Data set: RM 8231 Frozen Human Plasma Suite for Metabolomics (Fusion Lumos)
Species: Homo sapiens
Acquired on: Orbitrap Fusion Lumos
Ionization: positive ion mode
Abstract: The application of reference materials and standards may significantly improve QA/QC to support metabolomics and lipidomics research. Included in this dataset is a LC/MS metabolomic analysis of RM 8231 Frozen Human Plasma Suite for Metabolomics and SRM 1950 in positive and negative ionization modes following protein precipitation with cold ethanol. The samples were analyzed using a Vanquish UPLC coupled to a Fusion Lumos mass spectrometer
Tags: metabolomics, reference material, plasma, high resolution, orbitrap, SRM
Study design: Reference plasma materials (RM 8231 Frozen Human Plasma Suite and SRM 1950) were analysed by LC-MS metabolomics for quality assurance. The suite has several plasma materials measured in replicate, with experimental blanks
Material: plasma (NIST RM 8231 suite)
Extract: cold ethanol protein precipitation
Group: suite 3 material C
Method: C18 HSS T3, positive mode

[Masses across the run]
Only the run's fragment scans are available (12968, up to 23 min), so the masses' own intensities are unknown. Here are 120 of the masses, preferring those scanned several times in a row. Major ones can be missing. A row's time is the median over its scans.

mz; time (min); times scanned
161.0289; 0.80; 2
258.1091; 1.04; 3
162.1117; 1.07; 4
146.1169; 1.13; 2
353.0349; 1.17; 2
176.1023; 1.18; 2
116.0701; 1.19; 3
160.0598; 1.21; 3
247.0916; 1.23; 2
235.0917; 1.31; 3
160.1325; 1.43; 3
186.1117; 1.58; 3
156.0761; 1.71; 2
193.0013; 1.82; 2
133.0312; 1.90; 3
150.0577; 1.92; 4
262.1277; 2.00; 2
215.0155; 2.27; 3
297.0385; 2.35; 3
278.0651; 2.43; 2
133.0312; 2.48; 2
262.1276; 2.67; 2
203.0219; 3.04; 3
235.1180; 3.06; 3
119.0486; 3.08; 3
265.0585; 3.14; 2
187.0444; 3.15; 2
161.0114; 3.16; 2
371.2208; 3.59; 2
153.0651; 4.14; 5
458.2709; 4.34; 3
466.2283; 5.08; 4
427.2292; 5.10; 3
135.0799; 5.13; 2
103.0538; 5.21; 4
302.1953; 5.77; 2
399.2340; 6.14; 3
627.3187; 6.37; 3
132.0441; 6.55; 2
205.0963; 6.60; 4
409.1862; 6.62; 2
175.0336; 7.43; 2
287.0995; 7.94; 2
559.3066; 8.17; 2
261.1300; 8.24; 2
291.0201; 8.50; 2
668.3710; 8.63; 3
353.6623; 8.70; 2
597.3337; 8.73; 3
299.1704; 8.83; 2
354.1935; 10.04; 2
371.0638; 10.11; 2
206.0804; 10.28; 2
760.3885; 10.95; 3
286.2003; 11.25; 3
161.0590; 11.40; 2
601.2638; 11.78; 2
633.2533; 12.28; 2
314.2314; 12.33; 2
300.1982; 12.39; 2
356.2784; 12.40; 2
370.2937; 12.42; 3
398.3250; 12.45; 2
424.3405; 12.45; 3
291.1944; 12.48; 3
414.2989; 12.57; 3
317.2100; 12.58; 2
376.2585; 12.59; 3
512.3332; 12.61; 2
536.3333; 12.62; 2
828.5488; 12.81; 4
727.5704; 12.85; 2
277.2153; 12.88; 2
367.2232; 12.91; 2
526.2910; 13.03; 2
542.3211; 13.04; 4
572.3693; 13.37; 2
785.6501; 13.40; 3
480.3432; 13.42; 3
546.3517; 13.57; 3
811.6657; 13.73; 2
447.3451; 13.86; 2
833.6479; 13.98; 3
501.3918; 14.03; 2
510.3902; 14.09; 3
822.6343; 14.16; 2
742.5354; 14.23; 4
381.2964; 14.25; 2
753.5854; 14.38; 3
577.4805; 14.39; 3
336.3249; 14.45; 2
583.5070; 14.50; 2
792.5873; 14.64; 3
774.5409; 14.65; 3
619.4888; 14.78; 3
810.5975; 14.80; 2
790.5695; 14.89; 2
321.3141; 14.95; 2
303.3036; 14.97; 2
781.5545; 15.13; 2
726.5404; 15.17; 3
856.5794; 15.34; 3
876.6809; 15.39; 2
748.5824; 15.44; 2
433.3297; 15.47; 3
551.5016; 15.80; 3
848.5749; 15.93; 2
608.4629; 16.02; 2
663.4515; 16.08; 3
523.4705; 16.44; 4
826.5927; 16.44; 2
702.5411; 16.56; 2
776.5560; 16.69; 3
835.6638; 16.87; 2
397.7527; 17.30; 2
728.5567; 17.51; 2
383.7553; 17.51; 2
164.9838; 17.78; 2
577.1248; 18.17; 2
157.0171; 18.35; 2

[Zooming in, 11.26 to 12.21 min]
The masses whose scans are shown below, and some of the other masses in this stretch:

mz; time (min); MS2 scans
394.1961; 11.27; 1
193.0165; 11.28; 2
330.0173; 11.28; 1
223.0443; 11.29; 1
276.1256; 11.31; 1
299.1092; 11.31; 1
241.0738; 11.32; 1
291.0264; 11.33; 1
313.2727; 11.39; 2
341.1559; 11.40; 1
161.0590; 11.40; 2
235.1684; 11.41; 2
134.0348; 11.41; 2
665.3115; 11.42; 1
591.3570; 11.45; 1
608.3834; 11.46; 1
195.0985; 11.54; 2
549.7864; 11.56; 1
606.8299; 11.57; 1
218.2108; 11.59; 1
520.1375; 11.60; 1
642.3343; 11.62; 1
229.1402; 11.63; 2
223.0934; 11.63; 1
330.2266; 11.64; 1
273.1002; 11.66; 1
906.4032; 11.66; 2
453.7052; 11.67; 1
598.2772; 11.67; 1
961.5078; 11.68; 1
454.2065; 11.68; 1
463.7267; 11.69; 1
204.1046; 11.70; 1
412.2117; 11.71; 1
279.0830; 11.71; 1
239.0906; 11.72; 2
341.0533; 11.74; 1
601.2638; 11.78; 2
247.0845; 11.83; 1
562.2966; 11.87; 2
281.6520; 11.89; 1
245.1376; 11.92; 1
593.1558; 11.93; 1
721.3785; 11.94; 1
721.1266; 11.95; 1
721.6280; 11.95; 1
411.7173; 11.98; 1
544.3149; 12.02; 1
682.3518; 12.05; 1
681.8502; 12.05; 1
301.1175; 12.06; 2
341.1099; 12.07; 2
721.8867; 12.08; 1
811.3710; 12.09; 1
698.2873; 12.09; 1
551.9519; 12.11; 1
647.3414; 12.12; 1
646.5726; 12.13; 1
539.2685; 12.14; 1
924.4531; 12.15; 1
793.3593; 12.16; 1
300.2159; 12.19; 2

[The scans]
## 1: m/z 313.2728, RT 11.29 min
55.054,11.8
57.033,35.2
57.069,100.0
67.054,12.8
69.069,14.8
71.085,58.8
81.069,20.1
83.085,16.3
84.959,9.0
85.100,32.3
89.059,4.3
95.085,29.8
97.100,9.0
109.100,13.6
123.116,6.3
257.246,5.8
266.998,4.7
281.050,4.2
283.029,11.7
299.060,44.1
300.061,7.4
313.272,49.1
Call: A weak lead: MG 16:0, C19H38O4, [M+H-H2O]+. Confidence 0.63.
Assigned peaks: 55.054 = C4H7+; 57.033 = C3H5O+; 57.069 = C4H9+; 67.054 = C5H7+; 69.069 = C5H9+; 71.085 = C5H11+; 81.069 = C6H9+; 83.085 = C6H11+; 85.100 = C6H13+; 95.085 = C7H11+; 97.100 = C7H13+; 109.100 = C8H13+; 123.116 = C9H15+; 257.246 = C16H33O2+ loss of C3H4O; 313.272 = C19H37O3+ (precursor)

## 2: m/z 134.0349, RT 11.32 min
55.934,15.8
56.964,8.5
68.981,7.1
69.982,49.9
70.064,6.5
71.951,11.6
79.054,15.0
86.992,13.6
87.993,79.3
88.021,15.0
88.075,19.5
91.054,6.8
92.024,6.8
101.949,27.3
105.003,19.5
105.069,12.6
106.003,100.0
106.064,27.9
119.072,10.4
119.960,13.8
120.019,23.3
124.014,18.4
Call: Precursor loses C2H4 to 106.003, C2H6O to 87.993. Small ions: 92.024 C4H2N3+, 79.054 C6H7+, 70.064 C4H8N+.

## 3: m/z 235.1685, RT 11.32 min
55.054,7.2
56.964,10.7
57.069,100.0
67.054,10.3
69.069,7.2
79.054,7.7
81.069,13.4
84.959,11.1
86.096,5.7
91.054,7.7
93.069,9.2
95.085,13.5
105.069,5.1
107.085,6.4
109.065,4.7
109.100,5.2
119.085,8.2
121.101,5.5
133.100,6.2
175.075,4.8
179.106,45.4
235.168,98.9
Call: Tentatively 3,5-Ditert-butyl-4-hydroxybenzaldehyde, CC(C)(C)c1cc(C=O)cc(C(C)(C)C)c1O or a related isomer (C15H22O2, [M+H]+). Confidence 0.54.
Assigned peaks: 55.054 = C4H7+; 57.069 = C4H9+; 67.054 = C5H7+; 69.069 = C5H9+; 79.054 = C6H7+; 81.069 = C6H9+; 91.054 = C7H7+; 93.069 = C7H9+; 95.085 = C7H11+; 105.069 = C8H9+; 107.085 = C8H11+; 109.065 = C7H9O+; 109.100 = C8H13+; 119.085 = C9H11+; 121.101 = C9H13+; 133.100 = C10H13+; 179.106 = C11H15O2+ loss of C4H8; 235.168 = C15H23O2+ (precursor)
Structure candidates for C15H22O2 [M+H]+, most likely first: 3,5-Ditert-butyl-4-hydroxybenzaldehyde, CC(C)(C)c1cc(C=O)cc(C(C)(C)C)c1O, p=0.18; 3,5-Di-tert-butylsalicylaldehyde, CC(C)(C)c1cc(C=O)c(O)c(C(C)(C)C)c1, p=0.12; not listed, p=0.70

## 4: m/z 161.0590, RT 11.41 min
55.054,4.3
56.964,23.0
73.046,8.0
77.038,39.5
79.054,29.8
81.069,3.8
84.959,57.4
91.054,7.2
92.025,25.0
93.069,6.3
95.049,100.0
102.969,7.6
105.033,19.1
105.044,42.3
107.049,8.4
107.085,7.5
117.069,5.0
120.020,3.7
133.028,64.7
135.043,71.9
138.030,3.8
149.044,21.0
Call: The ion is C10H9O2+. Confidence 0.99.
Assigned peaks: 77.038 = C6H5+ loss of C4H4O2; 79.054 = C6H7+ loss of C4H2O2; 91.054 = C7H7+ loss of C3H2O2; 92.025 = C6H4O+•; 95.049 = C6H7O+ loss of C4H2O; 105.033 = C7H5O+ loss of C3H4O; 117.069 = C9H9+ loss of CO2; 133.028 = C8H5O2+ loss of C2H4; 135.043 = C8H7O2+ loss of C2H2

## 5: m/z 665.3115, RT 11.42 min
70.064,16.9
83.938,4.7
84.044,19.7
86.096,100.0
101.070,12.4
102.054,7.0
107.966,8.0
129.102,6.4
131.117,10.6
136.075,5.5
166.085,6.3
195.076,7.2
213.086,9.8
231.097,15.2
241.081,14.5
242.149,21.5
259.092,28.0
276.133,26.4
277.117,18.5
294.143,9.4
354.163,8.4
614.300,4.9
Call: C30H45N6O11+; most likely C30H44N6O11 as [M+H]+. No structure assigned. Confidence 0.99. Likely class: Carboxylic acids and derivatives.
Assigned peaks: 70.064 = C4H8N+; 84.044 = C4H6NO+; 86.096 = C5H12N+; 101.070 = C4H9N2O+; 102.054 = C4H8NO2+; 129.102 = C6H13N2O+; 131.117 = C6H15N2O+; 136.075 = C8H10NO+; 166.085 = C9H12NO2+; 241.081 = C11H9N6O+; 242.149 = C11H20N3O3+; 259.092 = C11H11N6O2+; 276.133 = C14H18N3O3+; 294.143 = C14H20N3O4+; 354.163 = C16H24N3O6+
Structure candidates for C30H44N6O11 [M+H]+, most likely first: CC(C)CC(NC(=O)C(CCC(=O)O)NC(=O)C(N)CCC(=O)O)C(=O)NC(CCC(N)=O)C(=O)NC(Cc1ccccc1)C(=O)O (in silico), p=0.15; not listed, p=0.85

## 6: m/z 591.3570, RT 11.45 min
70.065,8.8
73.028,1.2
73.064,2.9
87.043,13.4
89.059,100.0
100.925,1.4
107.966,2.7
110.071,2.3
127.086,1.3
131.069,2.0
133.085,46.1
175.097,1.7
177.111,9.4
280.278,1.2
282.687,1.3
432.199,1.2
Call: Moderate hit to HO-PEG13-OH, OCCOCCOCCOCCOCCOCCOCCOCCOCCOCCOCCOCCOCCO; C26H54O14 as [M+H]+. The formula is firmer than the structure.
Assigned peaks: 87.043 = C4H7O2+; 89.059 = C4H9O2+; 131.069 = C6H11O3+; 133.085 = C6H13O3+; 177.111 = C8H17O4+

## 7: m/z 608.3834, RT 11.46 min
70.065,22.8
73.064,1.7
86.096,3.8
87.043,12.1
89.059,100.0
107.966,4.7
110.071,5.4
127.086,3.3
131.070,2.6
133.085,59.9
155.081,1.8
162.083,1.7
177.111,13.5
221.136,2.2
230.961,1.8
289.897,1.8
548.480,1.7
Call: Elutes with scan 6, and together they fit one molecule, C26H54O14, as [M+H]+ there and [M+NH4]+ here. The ion is then C26H58NO14+.
Assigned peaks: 87.043 = C4H7O2+; 89.059 = C4H9O2+; 133.085 = C6H13O3+; 177.111 = C8H17O4+

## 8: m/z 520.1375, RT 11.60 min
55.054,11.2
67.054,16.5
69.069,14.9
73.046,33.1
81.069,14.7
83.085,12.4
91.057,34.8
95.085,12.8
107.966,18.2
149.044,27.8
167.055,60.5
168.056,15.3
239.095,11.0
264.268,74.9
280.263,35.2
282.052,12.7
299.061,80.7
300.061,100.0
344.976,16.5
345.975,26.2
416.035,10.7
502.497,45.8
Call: Small ions: 95.085 C7H11+, 83.085 C6H11+, 81.069 C6H9+, 69.069 C5H9+, 67.054 C5H7+, 55.054 C4H7+.

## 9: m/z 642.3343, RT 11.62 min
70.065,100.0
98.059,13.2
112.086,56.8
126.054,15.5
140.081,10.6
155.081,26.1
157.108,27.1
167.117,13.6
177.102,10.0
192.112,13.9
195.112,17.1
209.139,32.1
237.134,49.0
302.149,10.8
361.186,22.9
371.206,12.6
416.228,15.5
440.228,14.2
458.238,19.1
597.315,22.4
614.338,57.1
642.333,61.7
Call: C30H44N9O7+; most likely C30H43N9O7 as [M+H]+. No structure assigned. Confidence 0.98.
Assigned peaks: 70.065 = C4H8N+; 98.059 = C5H8NO+; 112.086 = C5H10N3+; 126.054 = C6H8NO2+; 140.081 = C6H10N3O+; 155.081 = C7H11N2O2+; 157.108 = C6H13N4O+; 167.117 = C9H15N2O+; 177.102 = C10H13N2O+; 192.112 = C10H14N3O+; 195.112 = C10H15N2O2+; 209.139 = C10H17N4O+; 237.134 = C11H17N4O2+; 302.149 = C18H22O4+•; 361.186 = C19H21N8+; 416.228 = C22H26N9+; 440.228 = C25H32N2O5+•; 614.338 = C29H44N9O6+ loss of CO; 642.333 = C30H44N9O7+ (precursor)

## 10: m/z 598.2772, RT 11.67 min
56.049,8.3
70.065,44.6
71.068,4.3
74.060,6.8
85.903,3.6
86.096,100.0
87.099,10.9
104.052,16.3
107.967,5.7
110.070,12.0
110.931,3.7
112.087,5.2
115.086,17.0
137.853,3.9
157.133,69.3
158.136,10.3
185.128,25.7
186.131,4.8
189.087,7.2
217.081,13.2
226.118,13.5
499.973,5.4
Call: Small ions: 157.133 C8H17N2O+, 115.086 C5H11N2O+, 110.070 C5H8N3+, 86.096 C5H12N+, 74.060 C3H8NO+, 70.065 C4H8N+, 56.049 C3H6N+. Possible markers: 86.096 (leucine or isoleucine immonium), 70.065 (proline immonium).

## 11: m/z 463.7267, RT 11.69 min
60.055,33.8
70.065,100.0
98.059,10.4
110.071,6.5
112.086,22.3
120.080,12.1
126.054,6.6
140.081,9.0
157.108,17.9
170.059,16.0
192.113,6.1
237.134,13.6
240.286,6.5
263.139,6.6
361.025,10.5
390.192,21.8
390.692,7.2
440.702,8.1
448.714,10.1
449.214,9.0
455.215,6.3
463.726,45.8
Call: Small ions: 157.108 C6H13N4O+, 140.081 C6H10N3O+, 126.054 C6H8NO2+, 120.080 C8H10N+, 112.086 C5H10N3+, 110.071 C5H8N3+, 98.059 C5H8NO+, 70.065 C4H8N+. Possible markers: 70.065 (proline immonium).

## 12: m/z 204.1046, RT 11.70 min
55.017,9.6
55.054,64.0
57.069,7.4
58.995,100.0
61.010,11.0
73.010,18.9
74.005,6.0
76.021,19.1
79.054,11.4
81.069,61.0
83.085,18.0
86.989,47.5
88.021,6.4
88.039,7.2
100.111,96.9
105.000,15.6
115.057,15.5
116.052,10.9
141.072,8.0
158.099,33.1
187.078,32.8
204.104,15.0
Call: The ion is C9H18NO2S+. Confidence 1.00.
Assigned peaks: 55.017 = C3H3O+; 55.054 = C4H7+; 57.069 = C4H9+; 58.995 = C2H3S+; 61.010 = C2H5S+; 73.010 = C3H5S+; 74.005 = C2H4NS+; 76.021 = C2H6NS+; 79.054 = C6H7+; 81.069 = C6H9+; 83.085 = C6H11+; 86.989 = C3H3OS+; 88.021 = C3H6NS+; 88.039 = C3H6NO2+; 100.111 = C6H14N+; 105.000 = C3H5O2S+ loss of C6H13N; 115.057 = C6H11S+ loss of C3H7NO2; 116.052 = C5H10NS+ loss of C4H8O2; 141.072 = C8H13S+ loss of CH5NO2; 158.099 = C8H16NS+ loss of CH2O2; 187.078 = C9H15O2S+ loss of NH3; 204.104 = C9H18NO2S+ (precursor)

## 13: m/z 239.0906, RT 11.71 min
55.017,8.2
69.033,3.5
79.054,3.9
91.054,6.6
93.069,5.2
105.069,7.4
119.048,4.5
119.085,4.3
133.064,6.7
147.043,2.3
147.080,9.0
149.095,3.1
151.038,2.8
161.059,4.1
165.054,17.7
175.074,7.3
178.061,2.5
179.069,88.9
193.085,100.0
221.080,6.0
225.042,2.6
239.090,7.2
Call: C12H15O5+; most likely C12H14O5 as [M+H]+. No structure assigned. Confidence 0.80.
Assigned peaks: 55.017 = C3H3O+; 91.054 = C7H7+; 93.069 = C7H9+; 105.069 = C8H9+; 119.048 = C8H7O+; 119.085 = C9H11+; 133.064 = C9H9O+; 147.080 = C10H11O+ loss of C2H4O4; 161.059 = C10H9O2+ loss of C2H6O3; 165.054 = C9H9O3+ loss of C3H6O2; 175.074 = C11H11O2+ loss of CH2O2 + H2O; 179.069 = C10H11O3+ loss of C2H4O2; 193.085 = C11H13O3+ loss of CH2O2; 221.080 = C12H13O4+ loss of H2O; 239.090 = C12H15O5+ (precursor)
Structure candidates for C12H14O5 [M+H]+, most likely first: 3-carboxy-4-methyl-5-propylene-2-furanpropanoic acid, CC=Cc1oc(CCC(=O)O)c(C(=O)O)c1C, p=0.40; 3,4-dimethyl-5-carboxyethyl-2-furanacrylic acid, Cc1c(C=CC(=O)O)oc(CCC(=O)O)c1C, p=0.05; not listed, p=0.55

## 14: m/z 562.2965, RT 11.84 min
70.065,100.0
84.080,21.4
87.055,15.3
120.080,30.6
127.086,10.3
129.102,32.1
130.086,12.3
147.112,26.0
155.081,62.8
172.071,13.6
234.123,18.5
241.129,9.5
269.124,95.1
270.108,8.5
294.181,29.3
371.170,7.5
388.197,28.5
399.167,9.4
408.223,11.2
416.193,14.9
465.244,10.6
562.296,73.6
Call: C26H40N7O7+; most likely C26H39N7O7 as [M+H]+. No structure assigned. Confidence 1.00.
Assigned peaks: 70.065 = C4H8N+; 84.080 = C5H10N+; 87.055 = C3H7N2O+; 120.080 = C8H10N+; 127.086 = C6H11N2O+; 129.102 = C6H13N2O+; 130.086 = C6H12NO2+; 147.112 = C6H15N2O2+; 155.081 = C7H11N2O2+; 172.071 = C6H10N3O3+; 269.124 = C13H19NO5+•; 270.108 = C12H12N7O+; 294.181 = C17H26O4+•; 371.170 = C19H23N4O4+; 388.197 = C21H28N2O5+•; 562.296 = C26H40N7O7+ (precursor)
Structure candidates for C26H39N7O7 [M+H]+, most likely first: NCCCCC(NC(=O)C(Cc1ccccc1)NC(=O)C(CC(N)=O)NC(=O)CNC(=O)C1CCCN1)C(=O)O (in silico), p=0.22; not listed, p=0.78

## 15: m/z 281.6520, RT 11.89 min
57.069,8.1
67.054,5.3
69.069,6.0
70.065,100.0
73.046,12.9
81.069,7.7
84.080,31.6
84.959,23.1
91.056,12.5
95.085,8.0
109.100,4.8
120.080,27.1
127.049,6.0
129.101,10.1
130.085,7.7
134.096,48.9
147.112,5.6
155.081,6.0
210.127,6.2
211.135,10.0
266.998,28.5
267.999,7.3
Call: Small ions: 81.069 C6H9+, 70.065 C4H8N+, 69.069 C5H9+, 67.054 C5H7+, 57.069 C4H9+. Possible markers: 70.065 (proline immonium).

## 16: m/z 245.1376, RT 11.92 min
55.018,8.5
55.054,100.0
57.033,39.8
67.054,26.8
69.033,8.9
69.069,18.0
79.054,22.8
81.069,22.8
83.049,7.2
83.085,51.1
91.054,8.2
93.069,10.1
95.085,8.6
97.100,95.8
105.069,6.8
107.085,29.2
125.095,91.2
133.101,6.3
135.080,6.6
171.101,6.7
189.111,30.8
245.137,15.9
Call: The ion is C12H21O5+. Confidence 1.00.
Assigned peaks: 55.018 = C3H3O+; 55.054 = C4H7+; 57.033 = C3H5O+; 67.054 = C5H7+; 69.033 = C4H5O+; 69.069 = C5H9+; 79.054 = C6H7+; 81.069 = C6H9+; 83.049 = C5H7O+; 83.085 = C6H11+; 91.054 = C7H7+; 93.069 = C7H9+; 95.085 = C7H11+; 97.100 = C7H13+; 105.069 = C8H9+; 107.085 = C8H11+; 125.095 = C8H13O+; 133.101 = C10H13+; 135.080 = C9H11O+; 171.101 = C9H15O3+ loss of C3H6O2; 189.111 = C9H17O4+ loss of C3H4O; 245.137 = C12H21O5+ (precursor)

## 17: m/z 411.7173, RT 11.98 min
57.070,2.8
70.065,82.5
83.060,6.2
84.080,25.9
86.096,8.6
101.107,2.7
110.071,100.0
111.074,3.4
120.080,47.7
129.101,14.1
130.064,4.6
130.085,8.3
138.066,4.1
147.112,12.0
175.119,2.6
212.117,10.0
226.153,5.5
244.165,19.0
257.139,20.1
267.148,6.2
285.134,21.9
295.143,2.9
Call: Small ions: 147.112 C6H15N2O2+, 130.085 C6H12NO2+, 129.101 C6H13N2O+, 120.080 C8H10N+, 110.071 C5H8N3+, 86.096 C5H12N+, 84.080 C5H10N+, 83.060 C4H7N2+, 70.065 C4H8N+. Possible markers: 120.080 (phenylalanine immonium), 110.071 (histidine immonium), 84.080 (lysine or pipecolate immonium).

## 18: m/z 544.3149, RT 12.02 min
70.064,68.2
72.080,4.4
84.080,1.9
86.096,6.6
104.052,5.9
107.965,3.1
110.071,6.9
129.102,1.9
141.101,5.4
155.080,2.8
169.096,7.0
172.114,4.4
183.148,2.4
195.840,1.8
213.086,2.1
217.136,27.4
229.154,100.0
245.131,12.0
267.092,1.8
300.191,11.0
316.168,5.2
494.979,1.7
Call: C25H46N5O6S+; most likely C25H45N5O6S as [M+H]+. No structure assigned. Confidence 0.99.
Assigned peaks: 70.064 = C4H8N+; 72.080 = C4H10N+; 86.096 = C5H12N+; 104.052 = C4H10NS+; 110.071 = C5H8N3+; 141.101 = C7H13N2O+; 169.096 = C8H13N2O2+; 172.114 = C9H18NS+; 217.136 = C10H21N2OS+; 229.154 = C11H21N2O3+; 300.191 = C14H26N3O4+

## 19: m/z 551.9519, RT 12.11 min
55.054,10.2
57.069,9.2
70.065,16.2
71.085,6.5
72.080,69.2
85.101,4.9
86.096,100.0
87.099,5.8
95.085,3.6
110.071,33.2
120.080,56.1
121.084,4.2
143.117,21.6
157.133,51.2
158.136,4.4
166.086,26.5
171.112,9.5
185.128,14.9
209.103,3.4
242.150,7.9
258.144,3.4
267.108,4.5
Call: Small ions: 143.117 C7H15N2O+, 120.080 C8H10N+, 110.071 C5H8N3+, 86.096 C5H12N+, 72.080 C4H10N+, 71.085 C5H11+, 70.065 C4H8N+, 57.069 C4H9+, 55.054 C4H7+. Possible markers: 120.080 (phenylalanine immonium), 110.071 (histidine immonium), 86.096 (leucine or isoleucine immonium).

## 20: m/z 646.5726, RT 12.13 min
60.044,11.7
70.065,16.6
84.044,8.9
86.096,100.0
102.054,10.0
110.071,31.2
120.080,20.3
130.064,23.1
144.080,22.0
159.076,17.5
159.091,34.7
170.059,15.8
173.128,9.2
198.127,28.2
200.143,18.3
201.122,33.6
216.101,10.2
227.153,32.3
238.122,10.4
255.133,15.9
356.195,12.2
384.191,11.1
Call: Small ions: 159.091 C10H11N2+, 159.076 C6H11N2O3+, 144.080 C10H10N+, 130.064 C9H8N+, 120.080 C8H10N+, 110.071 C5H8N3+, 102.054 C4H8NO2+, 86.096 C5H12N+, 84.044 C4H6NO+, 70.065 C4H8N+, 60.044 C2H6NO+. Possible markers: 159.091 (tryptophan immonium), 130.064 (indole methylene), 120.080 (phenylalanine immonium).

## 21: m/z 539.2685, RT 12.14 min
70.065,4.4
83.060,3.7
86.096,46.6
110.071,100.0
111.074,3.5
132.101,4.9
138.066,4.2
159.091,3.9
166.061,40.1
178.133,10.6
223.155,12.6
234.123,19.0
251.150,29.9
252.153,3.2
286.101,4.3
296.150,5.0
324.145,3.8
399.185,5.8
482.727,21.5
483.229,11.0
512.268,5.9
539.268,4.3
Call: Small ions: 110.071 C5H8N3+, 86.096 C5H12N+. Possible markers: 110.071 (histidine immonium), 86.096 (leucine or isoleucine immonium).

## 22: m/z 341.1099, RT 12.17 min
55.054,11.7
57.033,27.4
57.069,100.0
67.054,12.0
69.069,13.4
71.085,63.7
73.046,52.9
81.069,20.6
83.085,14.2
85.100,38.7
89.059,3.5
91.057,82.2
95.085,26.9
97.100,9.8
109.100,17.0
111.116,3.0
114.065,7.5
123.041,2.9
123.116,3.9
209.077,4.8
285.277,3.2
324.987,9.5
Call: The ion is C16H18N2NaO5+. Another ion of the same compound would help confirm this. Confidence 0.97.
Assigned peaks: 55.054 = C4H7+; 57.033 = C3H5O+; 57.069 = C4H9+; 67.054 = C5H7+; 69.069 = C5H9+; 71.085 = C5H11+; 81.069 = C6H9+; 83.085 = C6H11+; 85.100 = C6H13+; 95.085 = C7H11+; 97.100 = C7H13+; 109.100 = C8H13+; 209.077 = C9H14NaO4+

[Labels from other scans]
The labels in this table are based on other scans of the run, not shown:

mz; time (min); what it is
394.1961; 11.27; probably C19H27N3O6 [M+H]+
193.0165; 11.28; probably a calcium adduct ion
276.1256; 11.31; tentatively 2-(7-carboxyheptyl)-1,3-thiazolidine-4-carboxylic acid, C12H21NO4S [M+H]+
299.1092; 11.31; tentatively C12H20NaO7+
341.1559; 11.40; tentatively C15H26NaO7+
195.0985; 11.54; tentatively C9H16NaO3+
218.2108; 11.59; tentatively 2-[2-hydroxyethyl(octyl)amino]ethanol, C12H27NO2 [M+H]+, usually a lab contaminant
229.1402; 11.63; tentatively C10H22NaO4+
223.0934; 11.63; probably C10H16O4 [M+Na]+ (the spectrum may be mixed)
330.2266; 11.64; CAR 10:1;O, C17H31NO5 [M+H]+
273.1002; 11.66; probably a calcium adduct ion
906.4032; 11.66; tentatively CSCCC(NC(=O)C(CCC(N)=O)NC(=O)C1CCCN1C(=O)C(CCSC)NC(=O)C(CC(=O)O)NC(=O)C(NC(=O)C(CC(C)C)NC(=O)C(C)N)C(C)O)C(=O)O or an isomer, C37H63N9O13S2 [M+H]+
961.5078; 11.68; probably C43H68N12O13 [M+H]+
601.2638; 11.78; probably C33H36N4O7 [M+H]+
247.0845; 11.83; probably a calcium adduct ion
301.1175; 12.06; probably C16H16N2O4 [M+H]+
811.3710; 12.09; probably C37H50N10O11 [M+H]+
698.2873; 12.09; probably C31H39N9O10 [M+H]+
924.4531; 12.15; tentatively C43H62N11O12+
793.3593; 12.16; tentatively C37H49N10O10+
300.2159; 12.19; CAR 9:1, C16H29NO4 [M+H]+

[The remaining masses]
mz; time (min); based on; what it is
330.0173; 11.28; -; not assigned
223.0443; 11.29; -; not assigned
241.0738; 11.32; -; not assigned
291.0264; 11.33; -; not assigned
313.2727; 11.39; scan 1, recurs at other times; tentatively MG 16:0, C19H38O4 [M+H-H2O]+ (perhaps background, or a peak's tail)
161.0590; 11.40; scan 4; C10H9O2+
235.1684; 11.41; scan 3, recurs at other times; tentatively 3,5-Ditert-butyl-4-hydroxybenzaldehyde or an isomer, C15H22O2 [M+H]+, usually a lab contaminant (perhaps background, or a peak's tail)
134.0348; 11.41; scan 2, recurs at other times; not assigned (perhaps background, or a peak's tail)
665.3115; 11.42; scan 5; probably C30H44N6O11 [M+H]+
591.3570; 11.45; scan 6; tentatively HO-PEG13-OH or an isomer, C26H54O14 [M+H]+, usually a lab contaminant
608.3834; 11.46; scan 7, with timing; probably [M+NH4]+ of the molecule that gives 591.3570 (tentatively HO-PEG13-OH or an isomer), usually a lab contaminant
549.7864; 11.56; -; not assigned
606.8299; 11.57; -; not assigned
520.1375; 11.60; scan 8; not assigned
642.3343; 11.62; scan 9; probably C30H43N9O7 [M+H]+
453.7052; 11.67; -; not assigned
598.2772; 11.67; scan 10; not assigned
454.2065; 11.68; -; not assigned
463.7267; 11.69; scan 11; not assigned
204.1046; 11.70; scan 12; C9H18NO2S+
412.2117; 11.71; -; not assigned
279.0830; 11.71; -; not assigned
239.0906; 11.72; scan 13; probably C12H14O5 [M+H]+
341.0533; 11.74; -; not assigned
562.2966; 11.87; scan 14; probably C26H39N7O7 [M+H]+
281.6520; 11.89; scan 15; not assigned
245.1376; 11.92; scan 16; C12H21O5+
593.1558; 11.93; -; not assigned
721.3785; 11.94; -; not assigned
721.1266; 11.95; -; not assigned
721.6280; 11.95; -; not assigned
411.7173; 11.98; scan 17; not assigned
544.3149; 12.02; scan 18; probably C25H45N5O6S [M+H]+
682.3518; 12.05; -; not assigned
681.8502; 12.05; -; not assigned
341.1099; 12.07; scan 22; probably C16H18N2NaO5+
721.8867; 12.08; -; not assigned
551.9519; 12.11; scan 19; not assigned
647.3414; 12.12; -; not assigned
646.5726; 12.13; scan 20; not assigned
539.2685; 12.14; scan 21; not assigned

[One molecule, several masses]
- At 11.45 min, 2 masses probably come from one molecule, tentatively HO-PEG13-OH or an isomer (C26H54O14), usually a lab contaminant: 591.3570 [M+H]+ and 608.3834 [M+NH4]+.